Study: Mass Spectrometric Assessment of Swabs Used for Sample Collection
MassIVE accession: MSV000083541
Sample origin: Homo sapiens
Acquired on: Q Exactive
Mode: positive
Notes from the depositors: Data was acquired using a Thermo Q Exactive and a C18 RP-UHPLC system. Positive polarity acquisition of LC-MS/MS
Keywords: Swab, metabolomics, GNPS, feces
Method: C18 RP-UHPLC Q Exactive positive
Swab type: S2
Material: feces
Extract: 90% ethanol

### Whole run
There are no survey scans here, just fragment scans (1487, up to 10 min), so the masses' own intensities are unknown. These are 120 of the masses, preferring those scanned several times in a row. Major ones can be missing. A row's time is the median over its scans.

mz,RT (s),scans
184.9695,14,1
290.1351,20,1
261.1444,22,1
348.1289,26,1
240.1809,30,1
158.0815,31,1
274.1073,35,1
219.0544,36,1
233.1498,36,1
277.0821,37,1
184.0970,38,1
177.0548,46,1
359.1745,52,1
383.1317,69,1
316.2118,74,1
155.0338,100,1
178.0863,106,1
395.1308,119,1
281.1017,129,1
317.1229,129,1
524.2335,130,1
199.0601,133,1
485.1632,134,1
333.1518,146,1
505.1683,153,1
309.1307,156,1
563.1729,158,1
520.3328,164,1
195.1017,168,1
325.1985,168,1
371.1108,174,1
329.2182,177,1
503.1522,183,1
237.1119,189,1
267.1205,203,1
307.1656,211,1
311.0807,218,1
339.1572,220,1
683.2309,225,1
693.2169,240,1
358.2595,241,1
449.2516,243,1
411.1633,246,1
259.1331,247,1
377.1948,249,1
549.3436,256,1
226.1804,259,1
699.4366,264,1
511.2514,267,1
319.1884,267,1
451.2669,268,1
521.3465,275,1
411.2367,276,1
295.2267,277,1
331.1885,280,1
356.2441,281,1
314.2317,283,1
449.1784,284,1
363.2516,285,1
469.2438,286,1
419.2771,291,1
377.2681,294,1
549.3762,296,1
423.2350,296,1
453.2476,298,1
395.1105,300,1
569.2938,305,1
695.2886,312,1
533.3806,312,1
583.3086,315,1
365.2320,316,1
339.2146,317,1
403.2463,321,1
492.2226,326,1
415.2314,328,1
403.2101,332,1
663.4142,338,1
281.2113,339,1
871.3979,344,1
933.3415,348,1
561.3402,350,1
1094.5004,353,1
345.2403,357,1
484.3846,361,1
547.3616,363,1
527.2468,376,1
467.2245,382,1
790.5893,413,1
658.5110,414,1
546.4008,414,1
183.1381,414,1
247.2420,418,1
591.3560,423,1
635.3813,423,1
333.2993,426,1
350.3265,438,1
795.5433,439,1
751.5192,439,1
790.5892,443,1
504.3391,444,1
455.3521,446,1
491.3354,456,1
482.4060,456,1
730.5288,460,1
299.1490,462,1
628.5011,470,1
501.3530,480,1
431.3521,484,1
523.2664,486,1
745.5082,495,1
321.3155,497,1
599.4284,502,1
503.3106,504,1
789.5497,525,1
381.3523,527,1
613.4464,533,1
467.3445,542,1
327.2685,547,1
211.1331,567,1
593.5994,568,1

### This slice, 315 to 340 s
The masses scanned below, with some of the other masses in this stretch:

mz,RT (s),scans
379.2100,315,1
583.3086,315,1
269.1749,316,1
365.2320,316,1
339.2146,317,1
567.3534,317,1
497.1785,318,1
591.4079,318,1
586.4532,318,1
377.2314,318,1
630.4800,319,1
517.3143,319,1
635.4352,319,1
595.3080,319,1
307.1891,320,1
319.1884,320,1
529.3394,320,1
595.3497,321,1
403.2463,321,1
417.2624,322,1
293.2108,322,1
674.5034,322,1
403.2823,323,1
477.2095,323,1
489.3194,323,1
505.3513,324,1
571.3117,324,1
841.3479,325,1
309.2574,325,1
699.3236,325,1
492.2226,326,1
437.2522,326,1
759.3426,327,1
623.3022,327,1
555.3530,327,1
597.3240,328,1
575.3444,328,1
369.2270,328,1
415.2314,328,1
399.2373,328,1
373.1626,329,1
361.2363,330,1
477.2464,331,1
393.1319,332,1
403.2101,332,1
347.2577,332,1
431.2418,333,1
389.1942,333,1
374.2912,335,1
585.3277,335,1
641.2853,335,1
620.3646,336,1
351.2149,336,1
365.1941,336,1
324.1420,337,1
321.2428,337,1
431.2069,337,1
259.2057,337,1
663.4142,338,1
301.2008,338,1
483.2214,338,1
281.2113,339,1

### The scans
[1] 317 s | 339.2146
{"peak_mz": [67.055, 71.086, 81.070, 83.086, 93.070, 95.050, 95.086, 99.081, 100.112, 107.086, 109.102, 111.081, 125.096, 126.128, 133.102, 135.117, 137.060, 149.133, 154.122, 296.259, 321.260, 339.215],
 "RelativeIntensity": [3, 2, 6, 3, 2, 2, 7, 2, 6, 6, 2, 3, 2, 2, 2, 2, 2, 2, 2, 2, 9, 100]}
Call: Small ions: 149.133 C11H17+, 135.117 C10H15+, 133.102 C10H13+, 126.128 C8H16N+, 111.081 C7H11O+, 109.102 C8H13+, 107.086 C8H11+, 100.112 C6H14N+, 99.081 C6H11O+, 95.086 C7H11+, 95.050 C6H7O+, 93.070 C7H9+, 83.086 C6H11+, 81.070 C6H9+, 71.086 C5H11+, 67.055 C5H7+. No confident formula. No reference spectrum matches.

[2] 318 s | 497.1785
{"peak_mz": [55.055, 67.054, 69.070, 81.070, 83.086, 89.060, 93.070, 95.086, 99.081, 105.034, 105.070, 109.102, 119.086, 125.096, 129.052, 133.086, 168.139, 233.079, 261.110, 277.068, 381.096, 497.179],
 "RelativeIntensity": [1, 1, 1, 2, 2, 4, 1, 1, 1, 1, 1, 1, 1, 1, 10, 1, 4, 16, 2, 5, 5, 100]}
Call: Ion C25H30NaO9+, likely [M+Na]+ of C25H30O9; structure open.
Fragment ions:
  497.179 C25H30NaO9+ precursor
  381.096 C19H18NaO7+
  277.068 C12H14NaO6+
  261.110 C13H18NaO4+
  233.079 C11H14NaO4+
  133.086 C6H13O3+
  129.052 C4H10NaO3+
  125.096 C8H13O+
  119.086 C9H11+
  109.102 C8H13+
  105.070 C8H9+
  105.034 C7H5O+
  99.081 C6H11O+
  95.086 C7H11+
  93.070 C7H9+
  89.060 C4H9O2+
  83.086 C6H11+
  81.070 C6H9+
  69.070 C5H9+
  67.054 C5H7+
  55.055 C4H7+

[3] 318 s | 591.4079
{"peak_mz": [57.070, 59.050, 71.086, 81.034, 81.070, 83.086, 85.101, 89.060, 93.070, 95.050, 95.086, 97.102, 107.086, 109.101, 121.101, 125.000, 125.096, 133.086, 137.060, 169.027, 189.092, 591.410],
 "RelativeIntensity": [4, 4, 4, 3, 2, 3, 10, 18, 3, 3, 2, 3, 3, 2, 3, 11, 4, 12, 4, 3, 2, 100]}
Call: [M+Na]+ of C29H60O10; a weak lead is CCCCCCCCCCCOCCOCCOCCOCCOCCOCCOCCOCCOCCO or something close to it. Another ion of the same compound would help confirm this.
Fragment ions:
  591.410 C29H60NaO10+ precursor
  189.092 C12H13O2+
  137.060 C8H9O2+
  133.086 C6H13O3+
  125.096 C8H13O+
  121.101 C9H13+
  109.101 C8H13+
  107.086 C8H11+
  97.102 C7H13+
  95.086 C7H11+
  95.050 C6H7O+
  93.070 C7H9+
  89.060 C4H9O2+
  85.101 C6H13+
  83.086 C6H11+
  81.070 C6H9+
  81.034 C5H5O+
  71.086 C5H11+
  59.050 C3H7O+
  57.070 C4H9+

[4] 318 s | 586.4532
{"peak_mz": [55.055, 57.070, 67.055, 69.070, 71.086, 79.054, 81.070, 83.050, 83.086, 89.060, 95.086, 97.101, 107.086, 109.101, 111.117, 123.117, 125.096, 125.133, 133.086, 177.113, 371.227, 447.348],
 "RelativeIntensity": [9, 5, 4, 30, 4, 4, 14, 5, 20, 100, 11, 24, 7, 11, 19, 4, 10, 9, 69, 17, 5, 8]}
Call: Comes out with scan 3, and the two masses fit one molecule, C29H60O10, as [M+Na]+ there and [M+NH4]+ here. That would make the ion C29H64NO10+.
Structure candidates for C29H60O10 [M+NH4]+, most likely first:
  0.11 CCCCCCCCCCCC(O)COCCOCCOCCOCCOCCOCCOCCOCCO (in silico)
  0.05 CCCCCCCCCCCOCCOCCOCCOCCOCCOCCOCCOCCOCCO
  0.84 not listed
Fragment ions:
  371.227 C16H35O9+
  177.113 C8H17O4+
  133.086 C6H13O3+
  125.133 C9H17+
  125.096 C8H13O+
  111.117 C8H15+
  109.101 C8H13+
  107.086 C8H11+
  97.101 C7H13+
  95.086 C7H11+
  89.060 C4H9O2+
  83.086 C6H11+
  83.050 C5H7O+
  81.070 C6H9+
  71.086 C5H11+
  69.070 C5H9+
  67.055 C5H7+
  57.070 C4H9+
  55.055 C4H7+

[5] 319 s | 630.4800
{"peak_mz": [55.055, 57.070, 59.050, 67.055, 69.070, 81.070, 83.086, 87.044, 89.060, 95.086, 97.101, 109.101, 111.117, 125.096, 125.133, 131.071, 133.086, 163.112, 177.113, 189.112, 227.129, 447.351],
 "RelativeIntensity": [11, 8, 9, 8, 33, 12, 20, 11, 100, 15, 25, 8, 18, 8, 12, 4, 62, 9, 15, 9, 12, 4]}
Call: Ion C31H68NO11+, likely [M+NH4]+ of C31H64O11; structure open.
Structure candidates for C31H64O11 [M+NH4]+, most likely first:
  0.07 CCCCCCCCCCCC(O)COCCOCCOCCOCCOCCOCCOCCOCCOCCO (in silico)
  0.03 CCCCCCCCCCCOCCOCCOCCOCCOCCOCCOCCOCCOCCOCCO
  0.90 not listed
Fragment ions:
  227.129 C12H19O4+
  189.112 C9H17O4+
  177.113 C8H17O4+
  163.112 C11H15O+
  133.086 C6H13O3+
  125.133 C9H17+
  125.096 C8H13O+
  111.117 C8H15+
  109.101 C8H13+
  97.101 C7H13+
  95.086 C7H11+
  89.060 C4H9O2+
  87.044 C4H7O2+
  83.086 C6H11+
  81.070 C6H9+
  69.070 C5H9+
  67.055 C5H7+
  59.050 C3H7O+
  57.070 C4H9+
  55.055 C4H7+

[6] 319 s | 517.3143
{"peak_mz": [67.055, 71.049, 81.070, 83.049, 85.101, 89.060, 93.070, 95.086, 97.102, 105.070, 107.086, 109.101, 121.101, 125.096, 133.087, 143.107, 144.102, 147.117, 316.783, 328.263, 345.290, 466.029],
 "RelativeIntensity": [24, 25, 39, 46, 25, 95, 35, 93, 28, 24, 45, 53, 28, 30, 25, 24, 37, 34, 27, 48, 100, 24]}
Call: Small ions: 147.117 C11H15+, 144.102 C7H14NO2+, 143.107 C8H15O2+, 133.087 C6H13O3+, 125.096 C8H13O+, 121.101 C9H13+, 109.101 C8H13+, 107.086 C8H11+, 105.070 C8H9+, 97.102 C7H13+, 95.086 C7H11+, 93.070 C7H9+, 89.060 C4H9O2+, 85.101 C6H13+, 83.049 C5H7O+, 81.070 C6H9+, 71.049 C4H7O+, 67.055 C5H7+. No confident formula. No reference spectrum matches.

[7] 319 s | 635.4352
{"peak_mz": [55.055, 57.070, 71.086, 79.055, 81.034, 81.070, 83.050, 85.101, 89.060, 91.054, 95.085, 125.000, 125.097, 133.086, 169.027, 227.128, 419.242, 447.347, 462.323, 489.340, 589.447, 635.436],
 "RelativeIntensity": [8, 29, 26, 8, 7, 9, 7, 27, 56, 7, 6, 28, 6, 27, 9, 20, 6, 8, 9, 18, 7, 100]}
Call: Appears at about the same time as scan 5, and the two masses fit one molecule, C31H64O11, as [M+NH4]+ there and [M+Na]+ here. [M+Na]+ of C31H64O11; a weak lead is CCCCCCCCCCCOCCOCCOCCOCCOCCOCCOCCOCCOCCOCCO or something close to it. Another ion of the same compound would help confirm this.
Fragment ions:
  635.436 C31H64NaO11+ precursor
  489.340 C24H50NaO8+
  447.347 C28H47O4+
  227.128 C12H19O4+
  133.086 C6H13O3+
  125.097 C8H13O+
  95.085 C7H11+
  91.054 C7H7+
  89.060 C4H9O2+
  85.101 C6H13+
  83.050 C5H7O+
  81.070 C6H9+
  81.034 C5H5O+
  79.055 C6H7+
  71.086 C5H11+
  57.070 C4H9+
  55.055 C4H7+

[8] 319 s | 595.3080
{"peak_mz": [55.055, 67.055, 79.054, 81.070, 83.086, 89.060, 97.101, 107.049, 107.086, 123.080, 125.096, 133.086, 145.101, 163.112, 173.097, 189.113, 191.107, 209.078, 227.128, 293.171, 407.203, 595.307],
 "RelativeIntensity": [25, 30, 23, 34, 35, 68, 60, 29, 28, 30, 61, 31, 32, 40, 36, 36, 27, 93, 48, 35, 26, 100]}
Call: Small ions: 145.101 C11H13+, 133.086 C6H13O3+, 125.096 C8H13O+, 123.080 C8H11O+, 107.086 C8H11+, 107.049 C7H7O+, 97.101 C7H13+, 89.060 C4H9O2+, 83.086 C6H11+, 81.070 C6H9+, 79.054 C6H7+, 67.055 C5H7+, 55.055 C4H7+. Candidate ion formulas, none certain: C29H48NaO11+, score 0.09. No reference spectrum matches.

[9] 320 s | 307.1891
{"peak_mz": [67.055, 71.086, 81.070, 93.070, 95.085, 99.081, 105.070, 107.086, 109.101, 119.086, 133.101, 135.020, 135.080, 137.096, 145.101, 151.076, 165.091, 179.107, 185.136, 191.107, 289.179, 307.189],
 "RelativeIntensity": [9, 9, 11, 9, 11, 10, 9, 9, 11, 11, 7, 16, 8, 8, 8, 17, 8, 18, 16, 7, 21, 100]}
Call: The ion is C18H27O4+. Another ion of the same compound would help confirm this.
Fragment ions:
  307.189 C18H27O4+ precursor
  191.107 C12H15O2+
  179.107 C11H15O2+
  165.091 C10H13O2+
  151.076 C9H11O2+
  145.101 C11H13+
  137.096 C9H13O+
  135.080 C9H11O+
  133.101 C10H13+
  119.086 C9H11+
  109.101 C8H13+
  107.086 C8H11+
  105.070 C8H9+
  99.081 C6H11O+
  95.085 C7H11+
  93.070 C7H9+
  81.070 C6H9+
  71.086 C5H11+
  67.055 C5H7+

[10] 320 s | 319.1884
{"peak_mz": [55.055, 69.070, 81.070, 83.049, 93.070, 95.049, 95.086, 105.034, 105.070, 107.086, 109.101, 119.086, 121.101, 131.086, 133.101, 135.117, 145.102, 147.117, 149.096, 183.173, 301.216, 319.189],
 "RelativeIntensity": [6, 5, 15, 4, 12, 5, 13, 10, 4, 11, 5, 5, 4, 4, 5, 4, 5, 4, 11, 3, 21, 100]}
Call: Ion C17H28NaO4+, likely [M+Na]+ of C17H28O4; structure open. A better scan would help confirm this.
Fragment ions:
  319.189 C17H28NaO4+ precursor
  149.096 C10H13O+
  147.117 C11H15+
  145.102 C11H13+
  135.117 C10H15+
  133.101 C10H13+
  131.086 C10H11+
  121.101 C9H13+
  119.086 C9H11+
  109.101 C8H13+
  107.086 C8H11+
  105.070 C8H9+
  105.034 C7H5O+
  95.086 C7H11+
  95.049 C6H7O+
  93.070 C7H9+
  83.049 C5H7O+
  81.070 C6H9+
  69.070 C5H9+
  55.055 C4H7+

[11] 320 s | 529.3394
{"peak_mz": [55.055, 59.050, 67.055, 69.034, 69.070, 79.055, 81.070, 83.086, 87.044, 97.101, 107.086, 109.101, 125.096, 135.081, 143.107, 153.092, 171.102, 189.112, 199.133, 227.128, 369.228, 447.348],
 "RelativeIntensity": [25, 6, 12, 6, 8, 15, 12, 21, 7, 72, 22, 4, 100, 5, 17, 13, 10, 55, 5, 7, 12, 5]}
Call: Candidate ion formulas, none certain: C28H49O9+, score 0.52; C27H50N2O6P+, score 0.14. If right, neutral C28H48O9, [M+H]+. If C28H49O9+: assigned ions: 369.228 C20H33O6+, 227.128 C12H19O4+, 199.133 C11H19O3+, 189.112 C9H17O4+, 171.102 C9H15O3+, 153.092 C9H13O2+, 143.107 C8H15O2+, 135.081 C9H11O+, 125.096 C8H13O+, 109.101 C8H13+, 107.086 C8H11+, 97.101 C7H13+, 87.044 C4H7O2+, 83.086 C6H11+, 81.070 C6H9+, 79.055 C6H7+, 69.070 C5H9+, 69.034 C4H5O+, 67.055 C5H7+, 59.050 C3H7O+, 55.055 C4H7+. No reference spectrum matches.

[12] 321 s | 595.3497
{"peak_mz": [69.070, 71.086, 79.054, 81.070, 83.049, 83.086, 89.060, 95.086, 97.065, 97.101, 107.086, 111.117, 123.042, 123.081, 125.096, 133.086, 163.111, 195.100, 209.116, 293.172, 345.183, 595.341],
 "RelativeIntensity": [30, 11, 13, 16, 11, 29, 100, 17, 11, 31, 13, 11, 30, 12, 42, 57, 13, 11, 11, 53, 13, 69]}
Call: Small ions: 133.086 C6H13O3+, 125.096 C8H13O+, 123.081 C8H11O+, 111.117 C8H15+, 107.086 C8H11+, 97.101 C7H13+, 97.065 C6H9O+, 95.086 C7H11+, 89.060 C4H9O2+, 83.086 C6H11+, 83.049 C5H7O+, 81.070 C6H9+, 79.054 C6H7+, 71.086 C5H11+, 69.070 C5H9+. No confident formula. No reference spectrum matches.

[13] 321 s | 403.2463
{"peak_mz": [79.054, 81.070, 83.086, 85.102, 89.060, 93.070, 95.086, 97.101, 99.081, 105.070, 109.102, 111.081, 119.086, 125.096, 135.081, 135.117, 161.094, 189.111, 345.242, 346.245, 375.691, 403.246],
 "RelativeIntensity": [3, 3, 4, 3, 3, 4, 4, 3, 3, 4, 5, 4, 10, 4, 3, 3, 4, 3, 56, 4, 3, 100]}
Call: Tentative composition C22H36NaO5+. A better scan would help confirm this.
Fragment ions:
  403.246 C22H36NaO5+ precursor
  161.094 C9H14NaO+
  135.117 C10H15+
  135.081 C9H11O+
  125.096 C8H13O+
  119.086 C9H11+
  111.081 C7H11O+
  109.102 C8H13+
  105.070 C8H9+
  99.081 C6H11O+
  97.101 C7H13+
  95.086 C7H11+
  93.070 C7H9+
  85.102 C6H13+
  83.086 C6H11+
  81.070 C6H9+
  79.054 C6H7+

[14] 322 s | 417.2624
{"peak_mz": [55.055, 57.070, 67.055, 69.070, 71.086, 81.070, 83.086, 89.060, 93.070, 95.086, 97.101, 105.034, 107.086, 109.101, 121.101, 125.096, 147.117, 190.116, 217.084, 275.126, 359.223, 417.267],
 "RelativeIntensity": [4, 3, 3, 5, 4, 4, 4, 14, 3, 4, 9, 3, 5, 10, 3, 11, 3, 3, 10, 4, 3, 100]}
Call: Small ions: 147.117 C11H15+, 125.096 C8H13O+, 121.101 C9H13+, 109.101 C8H13+, 107.086 C8H11+, 97.101 C7H13+, 95.086 C7H11+, 93.070 C7H9+, 89.060 C4H9O2+, 83.086 C6H11+, 81.070 C6H9+, 71.086 C5H11+, 69.070 C5H9+, 67.055 C5H7+, 57.070 C4H9+, 55.055 C4H7+. No confident formula. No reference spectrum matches.

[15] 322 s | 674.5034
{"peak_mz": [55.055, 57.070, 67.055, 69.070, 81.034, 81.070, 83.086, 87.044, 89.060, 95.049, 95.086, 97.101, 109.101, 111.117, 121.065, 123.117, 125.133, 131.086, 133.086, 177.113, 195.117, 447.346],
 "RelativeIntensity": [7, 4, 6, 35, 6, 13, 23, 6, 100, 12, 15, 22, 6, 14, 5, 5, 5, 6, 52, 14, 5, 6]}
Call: [M+NH4]+ of C33H68O12; a weak lead is CCCCCCCCCCCOCCOCCOCCOCCOCCOCCOCCOCCOCCOCCOCCO or something close to it.
Structure candidates for C33H68O12 [M+NH4]+, most likely first:
  0.11 CCCCCCCCCCCOCCOCCOCCOCCOCCOCCOCCOCCOCCOCCOCCO
  0.89 not listed
Fragment ions:
  195.117 C15H15+
  177.113 C8H17O4+
  133.086 C6H13O3+
  131.086 C10H11+
  125.133 C9H17+
  123.117 C9H15+
  121.065 C8H9O+
  111.117 C8H15+
  109.101 C8H13+
  97.101 C7H13+
  95.086 C7H11+
  95.049 C6H7O+
  89.060 C4H9O2+
  87.044 C4H7O2+
  83.086 C6H11+
  81.070 C6H9+
  81.034 C5H5O+
  69.070 C5H9+
  67.055 C5H7+
  57.070 C4H9+
  55.055 C4H7+

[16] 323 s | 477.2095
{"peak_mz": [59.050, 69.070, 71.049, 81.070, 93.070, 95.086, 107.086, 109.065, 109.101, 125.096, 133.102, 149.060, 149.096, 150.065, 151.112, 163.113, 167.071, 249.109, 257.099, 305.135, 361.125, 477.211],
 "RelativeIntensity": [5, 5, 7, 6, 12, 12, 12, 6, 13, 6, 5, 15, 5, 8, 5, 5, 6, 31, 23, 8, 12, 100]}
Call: Ion C23H34NaO9+, likely [M+Na]+ of C23H34O9; structure open. Likely class: Benzene and substituted derivatives. A better scan would help confirm this.
Fragment ions:
  477.211 C23H34NaO9+ precursor
  361.125 C17H22NaO7+
  257.099 C10H18NaO6+
  249.109 C12H18NaO4+
  167.071 C9H11O3+
  163.113 C11H15O+
  151.112 C10H15O+
  149.096 C10H13O+
  149.060 C9H9O2+
  133.102 C10H13+
  125.096 C8H13O+
  109.101 C8H13+
  109.065 C7H9O+
  107.086 C8H11+
  95.086 C7H11+
  93.070 C7H9+
  81.070 C6H9+
  71.049 C4H7O+
  69.070 C5H9+
  59.050 C3H7O+

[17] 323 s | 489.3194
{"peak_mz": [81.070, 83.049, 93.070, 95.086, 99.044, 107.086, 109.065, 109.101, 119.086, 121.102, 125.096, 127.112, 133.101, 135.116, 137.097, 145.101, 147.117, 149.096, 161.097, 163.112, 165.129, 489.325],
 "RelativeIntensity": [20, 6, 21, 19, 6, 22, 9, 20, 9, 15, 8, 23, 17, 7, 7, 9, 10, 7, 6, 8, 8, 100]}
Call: Small ions: 163.112 C11H15O+, 149.096 C10H13O+, 147.117 C11H15+, 145.101 C11H13+, 137.097 C9H13O+, 135.116 C10H15+, 133.101 C10H13+, 127.112 C8H15O+, 125.096 C8H13O+, 121.102 C9H13+, 119.086 C9H11+, 109.101 C8H13+, 109.065 C7H9O+, 107.086 C8H11+, 99.044 C5H7O2+, 95.086 C7H11+, 93.070 C7H9+, 83.049 C5H7O+, 81.070 C6H9+. Candidate ion formulas, none certain: C29H45O6+, score 0.32. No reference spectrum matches. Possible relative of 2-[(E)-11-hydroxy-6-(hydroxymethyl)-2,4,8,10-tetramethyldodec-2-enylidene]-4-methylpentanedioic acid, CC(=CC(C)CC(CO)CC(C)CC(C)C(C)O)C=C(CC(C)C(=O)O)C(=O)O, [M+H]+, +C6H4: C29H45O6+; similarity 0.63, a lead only.

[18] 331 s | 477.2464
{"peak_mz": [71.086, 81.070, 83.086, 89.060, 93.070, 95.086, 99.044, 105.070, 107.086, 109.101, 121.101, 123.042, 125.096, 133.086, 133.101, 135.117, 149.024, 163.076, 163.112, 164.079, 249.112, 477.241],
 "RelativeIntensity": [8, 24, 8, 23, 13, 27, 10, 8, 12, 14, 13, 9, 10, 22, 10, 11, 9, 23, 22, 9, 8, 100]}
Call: Small ions: 135.117 C10H15+, 133.101 C10H13+, 133.086 C6H13O3+, 121.101 C9H13+, 109.101 C8H13+, 107.086 C8H11+, 105.070 C8H9+, 95.086 C7H11+, 93.070 C7H9+, 89.060 C4H9O2+, 83.086 C6H11+, 81.070 C6H9+, 71.086 C5H11+. Candidate ion formulas, none certain: C24H38NaO8+, score 0.14. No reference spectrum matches.

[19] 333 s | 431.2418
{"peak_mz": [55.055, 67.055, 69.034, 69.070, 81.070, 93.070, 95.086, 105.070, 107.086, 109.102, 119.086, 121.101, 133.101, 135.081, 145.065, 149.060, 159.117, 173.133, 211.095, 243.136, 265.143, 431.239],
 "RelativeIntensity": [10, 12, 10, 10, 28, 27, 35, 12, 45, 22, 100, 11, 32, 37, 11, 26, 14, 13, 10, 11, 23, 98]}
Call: Ion C23H36NaO6+, likely [M+Na]+ of C23H36O6; structure open. A better scan would help confirm this.
Fragment ions:
  431.239 C23H36NaO6+ precursor
  265.143 C15H21O4+
  243.136 C14H20NaO2+
  211.095 C9H16NaO4+
  173.133 C13H17+
  159.117 C12H15+
  149.060 C9H9O2+
  145.065 C10H9O+
  135.081 C9H11O+
  133.101 C10H13+
  121.101 C9H13+
  119.086 C9H11+
  109.102 C8H13+
  107.086 C8H11+
  105.070 C8H9+
  95.086 C7H11+
  93.070 C7H9+
  81.070 C6H9+
  69.070 C5H9+
  69.034 C4H5O+
  67.055 C5H7+
  55.055 C4H7+

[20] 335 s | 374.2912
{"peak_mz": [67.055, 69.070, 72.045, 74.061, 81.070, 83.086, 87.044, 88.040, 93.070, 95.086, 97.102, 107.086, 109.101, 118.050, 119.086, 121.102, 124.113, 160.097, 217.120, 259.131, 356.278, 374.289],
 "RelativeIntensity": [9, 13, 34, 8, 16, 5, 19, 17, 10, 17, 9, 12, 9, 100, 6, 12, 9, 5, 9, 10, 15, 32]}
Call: Candidate ion formulas, none certain: C20H40NO5+, score 0.87. If right, neutral C20H39NO5, [M+H]+. If C20H40NO5+: fragment formulas: 160.097 C7H14NO3+, 124.113 C8H14N+, 121.102 C9H13+, 119.086 C9H11+, 118.050 C4H8NO3+, 109.101 C8H13+, 107.086 C8H11+, 97.102 C7H13+, 95.086 C7H11+, 93.070 C7H9+, 88.040 C3H6NO2+, 87.044 C4H7O2+, 83.086 C6H11+, 81.070 C6H9+, 74.061 C3H8NO+, 72.045 C3H6NO+, 69.070 C5H9+, 67.055 C5H7+. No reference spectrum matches.

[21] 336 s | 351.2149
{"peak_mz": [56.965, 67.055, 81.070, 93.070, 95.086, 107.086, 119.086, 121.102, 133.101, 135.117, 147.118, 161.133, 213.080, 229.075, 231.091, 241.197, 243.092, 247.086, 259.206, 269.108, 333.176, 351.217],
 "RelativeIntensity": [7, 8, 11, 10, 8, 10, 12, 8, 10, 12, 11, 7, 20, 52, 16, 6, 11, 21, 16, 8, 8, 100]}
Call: Tentative composition C20H31O5+. A better scan would help confirm this.

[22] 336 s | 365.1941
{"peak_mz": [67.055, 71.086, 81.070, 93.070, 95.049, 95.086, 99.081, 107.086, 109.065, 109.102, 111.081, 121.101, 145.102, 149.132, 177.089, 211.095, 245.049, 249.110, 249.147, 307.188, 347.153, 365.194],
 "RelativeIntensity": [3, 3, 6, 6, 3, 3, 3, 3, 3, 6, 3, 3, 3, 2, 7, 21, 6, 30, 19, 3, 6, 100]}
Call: Likely metal adduct ion.

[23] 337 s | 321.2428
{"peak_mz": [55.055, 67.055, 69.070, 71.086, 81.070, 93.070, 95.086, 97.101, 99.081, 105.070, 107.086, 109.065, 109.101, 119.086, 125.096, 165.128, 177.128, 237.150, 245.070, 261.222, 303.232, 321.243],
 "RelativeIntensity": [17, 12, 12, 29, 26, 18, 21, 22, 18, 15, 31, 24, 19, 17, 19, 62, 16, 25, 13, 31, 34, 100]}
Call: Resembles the [M+H-2H2O]+ spectrum of 8-hydroxy-8-(3-octyloxiran-2-yl)octanoic acid (CCCCCCCCC1OC1C(O)CCCCCCC(=O)O, m/z 279.2319); the precursor differs by +C2H2O. That gives C20H33O3+. Treat the relationship as a lead only.
Fragment ions:
  321.243 C20H33O3+ precursor
  303.232 C20H31O2+ loss of H2O
  261.222 C18H29O+ loss of C2H4O2
  237.150 C14H21O3+ loss of C6H12
  177.128 C12H17O+
  165.128 C11H17O+
  125.096 C8H13O+
  119.086 C9H11+
  109.101 C8H13+
  109.065 C7H9O+
  107.086 C8H11+
  105.070 C8H9+
  99.081 C6H11O+
  97.101 C7H13+
  95.086 C7H11+
  93.070 C7H9+
  81.070 C6H9+
  71.086 C5H11+
  69.070 C5H9+
  67.055 C5H7+
  55.055 C4H7+

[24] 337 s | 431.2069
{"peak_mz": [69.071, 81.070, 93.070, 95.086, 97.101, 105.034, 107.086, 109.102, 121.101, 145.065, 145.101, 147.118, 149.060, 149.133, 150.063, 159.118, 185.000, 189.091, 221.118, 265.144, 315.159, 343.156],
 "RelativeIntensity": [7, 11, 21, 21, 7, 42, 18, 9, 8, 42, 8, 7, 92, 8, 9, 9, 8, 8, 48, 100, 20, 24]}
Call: Tentative composition C24H31O7+.
Fragment ions:
  343.156 C20H23O5+ loss of C4H8O2
  315.159 C19H23O4+
  265.144 C15H21O4+
  221.118 C13H17O3+
  189.091 C12H13O2+
  159.118 C12H15+
  149.133 C11H17+
  149.060 C9H9O2+
  147.118 C11H15+
  145.101 C11H13+
  145.065 C10H9O+
  121.101 C9H13+
  109.102 C8H13+
  107.086 C8H11+
  105.034 C7H5O+
  97.101 C7H13+
  95.086 C7H11+
  93.070 C7H9+
  81.070 C6H9+
  69.071 C5H9+

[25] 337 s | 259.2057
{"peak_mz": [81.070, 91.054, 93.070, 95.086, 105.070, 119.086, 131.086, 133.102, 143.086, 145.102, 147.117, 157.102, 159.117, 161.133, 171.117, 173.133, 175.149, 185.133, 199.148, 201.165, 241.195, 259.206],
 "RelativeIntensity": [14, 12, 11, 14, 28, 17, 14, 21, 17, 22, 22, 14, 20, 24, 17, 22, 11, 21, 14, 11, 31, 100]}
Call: The ion is C18H27O+. Likely class: Fatty Acyls.
Fragment ions:
  259.206 C18H27O+ precursor
  241.195 C18H25+ loss of H2O
  201.165 C15H21+ loss of C3H6O
  199.148 C15H19+ loss of C3H8O
  185.133 C14H17+ loss of C4H10O
  175.149 C13H19+ loss of C5H8O
  173.133 C13H17+ loss of C5H10O
  171.117 C13H15+ loss of C5H12O
  161.133 C12H17+ loss of C6H10O
  159.117 C12H15+
  157.102 C12H13+
  147.117 C11H15+
  145.102 C11H13+
  143.086 C11H11+
  133.102 C10H13+
  131.086 C10H11+
  119.086 C9H11+
  105.070 C8H9+
  95.086 C7H11+
  93.070 C7H9+
  91.054 C7H7+
  81.070 C6H9+

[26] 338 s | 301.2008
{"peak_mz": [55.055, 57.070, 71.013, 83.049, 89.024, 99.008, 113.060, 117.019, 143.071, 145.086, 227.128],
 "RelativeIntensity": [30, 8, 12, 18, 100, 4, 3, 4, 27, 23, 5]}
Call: The ion is C16H29O5+. Likely class: Fatty Acyls.
Structure candidates for C16H28O5 [M+H]+, most likely first:
  0.07 C=C(C)COC(CC(=O)OCCCC)C(=O)OCCCC (in silico)
  0.03 C=CCCOC(CC(=O)OCCCC)C(=O)OCCCC (in silico)
  0.90 not listed
Fragment ions:
  227.128 C12H19O4+ loss of C4H10O
  145.086 C7H13O3+
  143.071 C7H11O3+
  89.024 C3H5O3+
  83.049 C5H7O+
  71.013 C3H3O2+
  57.070 C4H9+
  55.055 C4H7+

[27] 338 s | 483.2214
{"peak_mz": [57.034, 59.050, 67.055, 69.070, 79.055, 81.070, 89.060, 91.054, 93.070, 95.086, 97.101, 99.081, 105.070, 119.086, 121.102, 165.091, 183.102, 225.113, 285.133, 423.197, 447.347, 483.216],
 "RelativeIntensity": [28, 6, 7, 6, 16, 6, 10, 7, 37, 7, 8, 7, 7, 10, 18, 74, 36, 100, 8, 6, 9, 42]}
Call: Small ions: 121.102 C9H13+, 119.086 C9H11+, 105.070 C8H9+, 99.081 C6H11O+, 97.101 C7H13+, 95.086 C7H11+, 93.070 C7H9+, 91.054 C7H7+, 89.060 C4H9O2+, 81.070 C6H9+, 79.055 C6H7+, 69.070 C5H9+, 67.055 C5H7+, 59.050 C3H7O+, 57.034 C3H5O+. Candidate ion formulas, none certain: C24H35O10+, score 0.47. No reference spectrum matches.

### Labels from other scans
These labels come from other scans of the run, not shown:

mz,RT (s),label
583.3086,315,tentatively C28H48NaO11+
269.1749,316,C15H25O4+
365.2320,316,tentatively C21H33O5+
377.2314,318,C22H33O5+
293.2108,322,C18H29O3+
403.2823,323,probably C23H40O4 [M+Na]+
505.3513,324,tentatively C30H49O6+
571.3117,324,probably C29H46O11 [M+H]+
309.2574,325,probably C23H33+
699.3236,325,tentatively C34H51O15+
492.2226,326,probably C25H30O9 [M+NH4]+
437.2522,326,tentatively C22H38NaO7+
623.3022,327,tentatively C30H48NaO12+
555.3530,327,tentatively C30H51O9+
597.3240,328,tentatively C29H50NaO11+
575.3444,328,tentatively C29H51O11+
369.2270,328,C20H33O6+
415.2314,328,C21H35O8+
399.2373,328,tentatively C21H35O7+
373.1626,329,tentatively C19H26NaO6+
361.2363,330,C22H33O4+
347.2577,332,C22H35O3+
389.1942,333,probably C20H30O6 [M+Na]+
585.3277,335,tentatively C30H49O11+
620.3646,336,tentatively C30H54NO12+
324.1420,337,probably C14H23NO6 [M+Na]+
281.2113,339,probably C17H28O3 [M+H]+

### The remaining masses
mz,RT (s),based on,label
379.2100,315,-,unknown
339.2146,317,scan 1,unknown
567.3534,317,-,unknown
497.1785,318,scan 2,probably C25H30O9 [M+Na]+
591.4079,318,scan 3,"tentatively CCCCCCCCCCCOCCOCCOCCOCCOCCOCCOCCOCCOCCO or an isomer, C29H60O10 [M+Na]+, usually a lab contaminant"
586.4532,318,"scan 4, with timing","probably [M+NH4]+ of the molecule that gives 591.4079 (tentatively CCCCCCCCCCCOCCOCCOCCOCCOCCOCCOCCOCCOCCO or an isomer), usually a lab contaminant"
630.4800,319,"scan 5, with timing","probably [M+NH4]+ of the molecule that gives 635.4352 (tentatively CCCCCCCCCCCOCCOCCOCCOCCOCCOCCOCCOCCOCCOCCO or an isomer), usually a lab contaminant"
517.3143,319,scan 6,unknown
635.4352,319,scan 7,"tentatively CCCCCCCCCCCOCCOCCOCCOCCOCCOCCOCCOCCOCCOCCO or an isomer, C31H64O11 [M+Na]+, usually a lab contaminant"
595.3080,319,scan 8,unknown
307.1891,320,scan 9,probably C18H27O4+
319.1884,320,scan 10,probably C17H28O4 [M+Na]+
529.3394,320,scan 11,unknown
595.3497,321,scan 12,unknown
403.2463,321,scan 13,tentatively C22H36NaO5+
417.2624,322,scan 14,unknown
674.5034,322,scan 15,"tentatively CCCCCCCCCCCOCCOCCOCCOCCOCCOCCOCCOCCOCCOCCOCCO or an isomer, C33H68O12 [M+NH4]+, usually a lab contaminant"
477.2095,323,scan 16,probably C23H34O9 [M+Na]+
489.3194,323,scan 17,unknown
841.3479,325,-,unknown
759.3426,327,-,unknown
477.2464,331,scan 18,unknown
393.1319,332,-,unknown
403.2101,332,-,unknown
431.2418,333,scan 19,probably C23H36O6 [M+Na]+
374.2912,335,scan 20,unknown
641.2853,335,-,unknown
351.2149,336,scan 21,tentatively C20H31O5+
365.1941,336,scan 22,probably a metal adduct ion
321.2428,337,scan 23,C20H33O3+
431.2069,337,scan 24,tentatively C24H31O7+
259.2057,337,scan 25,C18H27O+
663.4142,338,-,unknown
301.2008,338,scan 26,C16H29O5+
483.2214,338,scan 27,unknown

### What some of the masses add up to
- At 318 s, 2 masses probably come from one molecule, tentatively CCCCCCCCCCCOCCOCCOCCOCCOCCOCCOCCOCCOCCO or an isomer (C29H60O10), usually a lab contaminant: 591.4079 [M+Na]+ and 586.4532 [M+NH4]+.
- At 319 s, 2 masses probably come from one molecule, tentatively CCCCCCCCCCCOCCOCCOCCOCCOCCOCCOCCOCCOCCOCCO or an isomer (C31H64O11), usually a lab contaminant: 635.4352 [M+Na]+ and 630.4800 [M+NH4]+.